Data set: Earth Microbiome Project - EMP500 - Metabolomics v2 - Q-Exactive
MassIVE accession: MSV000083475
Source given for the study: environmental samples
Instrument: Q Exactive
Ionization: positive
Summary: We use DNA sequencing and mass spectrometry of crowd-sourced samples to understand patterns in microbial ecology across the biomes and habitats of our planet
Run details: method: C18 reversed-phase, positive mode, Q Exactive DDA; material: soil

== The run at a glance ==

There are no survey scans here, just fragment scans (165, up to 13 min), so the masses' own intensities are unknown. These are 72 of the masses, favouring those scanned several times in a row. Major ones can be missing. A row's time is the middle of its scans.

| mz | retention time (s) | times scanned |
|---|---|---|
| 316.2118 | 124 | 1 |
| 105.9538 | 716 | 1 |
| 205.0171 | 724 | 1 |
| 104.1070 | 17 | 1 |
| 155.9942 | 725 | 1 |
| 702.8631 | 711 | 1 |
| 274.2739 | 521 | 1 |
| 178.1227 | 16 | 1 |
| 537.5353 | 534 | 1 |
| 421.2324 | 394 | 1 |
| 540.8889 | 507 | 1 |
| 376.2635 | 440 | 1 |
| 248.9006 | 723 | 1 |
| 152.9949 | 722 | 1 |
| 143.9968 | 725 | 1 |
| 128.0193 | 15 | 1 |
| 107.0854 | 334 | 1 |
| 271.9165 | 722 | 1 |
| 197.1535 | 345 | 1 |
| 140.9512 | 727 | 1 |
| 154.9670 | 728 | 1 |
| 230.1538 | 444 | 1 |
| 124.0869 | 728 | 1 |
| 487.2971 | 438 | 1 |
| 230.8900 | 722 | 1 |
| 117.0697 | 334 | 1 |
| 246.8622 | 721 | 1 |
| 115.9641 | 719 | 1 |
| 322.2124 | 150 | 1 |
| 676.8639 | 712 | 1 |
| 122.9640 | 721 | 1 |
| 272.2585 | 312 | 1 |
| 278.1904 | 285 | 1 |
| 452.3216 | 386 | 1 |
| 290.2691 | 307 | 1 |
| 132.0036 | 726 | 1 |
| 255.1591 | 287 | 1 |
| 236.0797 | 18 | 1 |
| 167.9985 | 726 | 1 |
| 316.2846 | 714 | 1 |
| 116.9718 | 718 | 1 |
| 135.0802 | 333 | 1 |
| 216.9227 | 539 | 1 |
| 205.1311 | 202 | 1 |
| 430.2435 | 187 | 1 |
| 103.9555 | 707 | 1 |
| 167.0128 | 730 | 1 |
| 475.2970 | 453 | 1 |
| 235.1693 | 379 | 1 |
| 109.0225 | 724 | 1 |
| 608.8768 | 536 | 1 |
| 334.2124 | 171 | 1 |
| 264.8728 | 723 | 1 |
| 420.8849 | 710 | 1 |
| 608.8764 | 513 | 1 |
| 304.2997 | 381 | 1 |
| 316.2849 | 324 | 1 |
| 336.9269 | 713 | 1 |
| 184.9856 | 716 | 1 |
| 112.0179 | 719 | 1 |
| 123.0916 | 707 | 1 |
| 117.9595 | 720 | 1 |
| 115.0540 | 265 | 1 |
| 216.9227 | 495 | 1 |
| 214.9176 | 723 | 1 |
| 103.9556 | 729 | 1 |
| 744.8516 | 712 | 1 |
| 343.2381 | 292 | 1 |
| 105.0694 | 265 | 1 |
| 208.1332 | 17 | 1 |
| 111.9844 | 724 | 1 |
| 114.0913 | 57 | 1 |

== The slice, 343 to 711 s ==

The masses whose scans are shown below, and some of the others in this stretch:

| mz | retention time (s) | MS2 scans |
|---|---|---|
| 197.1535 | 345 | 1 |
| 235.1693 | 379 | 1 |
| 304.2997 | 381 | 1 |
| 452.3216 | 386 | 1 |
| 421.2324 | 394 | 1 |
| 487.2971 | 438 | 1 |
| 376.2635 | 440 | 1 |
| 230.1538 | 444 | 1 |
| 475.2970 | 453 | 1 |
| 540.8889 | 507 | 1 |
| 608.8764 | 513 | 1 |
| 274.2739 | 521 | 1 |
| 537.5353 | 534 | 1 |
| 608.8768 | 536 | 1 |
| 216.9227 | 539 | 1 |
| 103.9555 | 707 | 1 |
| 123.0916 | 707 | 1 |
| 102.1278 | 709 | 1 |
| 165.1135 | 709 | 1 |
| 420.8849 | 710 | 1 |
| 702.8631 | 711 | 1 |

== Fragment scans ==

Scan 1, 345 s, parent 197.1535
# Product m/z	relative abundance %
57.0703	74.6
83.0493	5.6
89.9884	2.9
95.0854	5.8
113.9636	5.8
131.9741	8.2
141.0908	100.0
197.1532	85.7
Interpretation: Ion C12H21O2+, likely [M+H]+ of C12H20O2; structure open. Estimated probability 0.96.
Chance of each structure for C12H20O2 [M+H]+:
- 2-tert-butyl-5,5-dimethylcyclohexane-1,3-dione, CC1(C)CC(=O)C(C(C)(C)C)C(=O)C1: 44%
- 5,5-dimethyl-3-(2-methylpropoxy)cyclohex-2-en-1-one, CC(C)COC1=CC(=O)CC(C)(C)C1: 6%
- something else: 50%

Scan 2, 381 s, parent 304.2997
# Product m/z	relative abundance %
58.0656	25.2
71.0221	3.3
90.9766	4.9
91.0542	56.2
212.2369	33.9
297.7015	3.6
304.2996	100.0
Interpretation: [M]+ of C21H38N: Benzododecinium, CCCCCCCCCCCC[N+](C)(C)Cc1ccccc1, or an isomer much like it. Estimated probability 0.96. Class: Benzene and substituted derivatives.

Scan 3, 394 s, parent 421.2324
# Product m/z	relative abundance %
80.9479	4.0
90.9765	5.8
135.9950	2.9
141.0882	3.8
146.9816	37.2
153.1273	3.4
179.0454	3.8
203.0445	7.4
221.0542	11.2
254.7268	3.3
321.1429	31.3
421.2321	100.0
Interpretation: Ion C18H39NaO7P+, likely [M+Na]+ of C18H39O7P; structure open. Estimated probability 0.98. Class: Organic phosphoric acids and derivatives.
Chance of each structure for C18H39O7P [M+Na]+:
- Tri(butoxyethyl)phosphate, CCCCOCCOP(=O)(OCCOCCCC)OCCOCCCC: 17%
- something else: 83%

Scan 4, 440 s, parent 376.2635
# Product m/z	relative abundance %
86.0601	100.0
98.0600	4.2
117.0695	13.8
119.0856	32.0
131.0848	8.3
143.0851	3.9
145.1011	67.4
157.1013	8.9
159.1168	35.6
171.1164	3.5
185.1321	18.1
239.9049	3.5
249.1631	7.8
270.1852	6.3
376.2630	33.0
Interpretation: Best ion formula, uncertain: C26H34NO+. Estimated probability 0.58.

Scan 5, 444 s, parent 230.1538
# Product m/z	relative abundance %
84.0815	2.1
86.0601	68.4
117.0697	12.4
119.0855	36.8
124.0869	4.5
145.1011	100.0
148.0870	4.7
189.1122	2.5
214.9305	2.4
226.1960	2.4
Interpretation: The ion is C15H20NO+. Estimated probability 0.99.

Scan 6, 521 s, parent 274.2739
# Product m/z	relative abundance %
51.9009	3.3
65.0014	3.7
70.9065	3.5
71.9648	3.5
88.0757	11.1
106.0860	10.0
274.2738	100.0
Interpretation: The ion is C16H36NO2+. Estimated probability 1.00.

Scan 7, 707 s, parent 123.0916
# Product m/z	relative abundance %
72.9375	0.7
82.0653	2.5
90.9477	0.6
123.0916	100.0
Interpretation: The ion is C7H11N2+. Estimated probability 1.00.

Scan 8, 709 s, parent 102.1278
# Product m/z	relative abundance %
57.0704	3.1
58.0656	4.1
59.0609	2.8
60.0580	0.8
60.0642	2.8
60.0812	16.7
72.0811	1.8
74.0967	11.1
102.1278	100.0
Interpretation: The ion is C6H16N+. Estimated probability 1.00. Class: Organonitrogen compounds.

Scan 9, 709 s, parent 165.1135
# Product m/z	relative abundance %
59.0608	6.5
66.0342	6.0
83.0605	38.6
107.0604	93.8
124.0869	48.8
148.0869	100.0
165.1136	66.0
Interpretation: The ion is C8H13N4+. Estimated probability 1.00.

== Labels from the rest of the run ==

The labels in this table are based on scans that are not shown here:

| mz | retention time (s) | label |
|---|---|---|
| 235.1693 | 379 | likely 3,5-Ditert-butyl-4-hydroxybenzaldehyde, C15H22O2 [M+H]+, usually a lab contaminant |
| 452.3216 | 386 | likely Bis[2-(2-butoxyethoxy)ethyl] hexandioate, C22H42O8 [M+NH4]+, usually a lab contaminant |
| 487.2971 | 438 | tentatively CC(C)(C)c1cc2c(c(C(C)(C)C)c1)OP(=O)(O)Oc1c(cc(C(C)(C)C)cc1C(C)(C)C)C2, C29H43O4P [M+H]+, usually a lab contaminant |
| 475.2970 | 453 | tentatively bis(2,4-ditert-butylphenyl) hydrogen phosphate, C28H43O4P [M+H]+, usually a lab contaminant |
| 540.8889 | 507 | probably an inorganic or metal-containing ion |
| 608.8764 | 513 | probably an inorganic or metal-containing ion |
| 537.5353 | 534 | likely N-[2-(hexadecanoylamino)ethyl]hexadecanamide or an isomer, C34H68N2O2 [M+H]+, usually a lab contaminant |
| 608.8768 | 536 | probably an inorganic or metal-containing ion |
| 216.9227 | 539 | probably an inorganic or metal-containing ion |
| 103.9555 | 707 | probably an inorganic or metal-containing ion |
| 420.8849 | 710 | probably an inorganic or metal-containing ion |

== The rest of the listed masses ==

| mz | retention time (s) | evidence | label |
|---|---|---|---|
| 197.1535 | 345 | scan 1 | probably C12H20O2 [M+H]+ |
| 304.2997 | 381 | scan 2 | Benzododecinium or an isomer, C21H38N [M]+, usually a lab contaminant |
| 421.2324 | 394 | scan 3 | probably C18H39O7P [M+Na]+ |
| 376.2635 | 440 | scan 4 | tentatively C26H34NO+ |
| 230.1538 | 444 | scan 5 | C15H20NO+ |
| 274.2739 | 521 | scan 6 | C16H36NO2+ |
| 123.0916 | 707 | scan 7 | C7H11N2+ |
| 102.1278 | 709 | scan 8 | C6H16N+ |
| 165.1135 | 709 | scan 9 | C8H13N4+ |
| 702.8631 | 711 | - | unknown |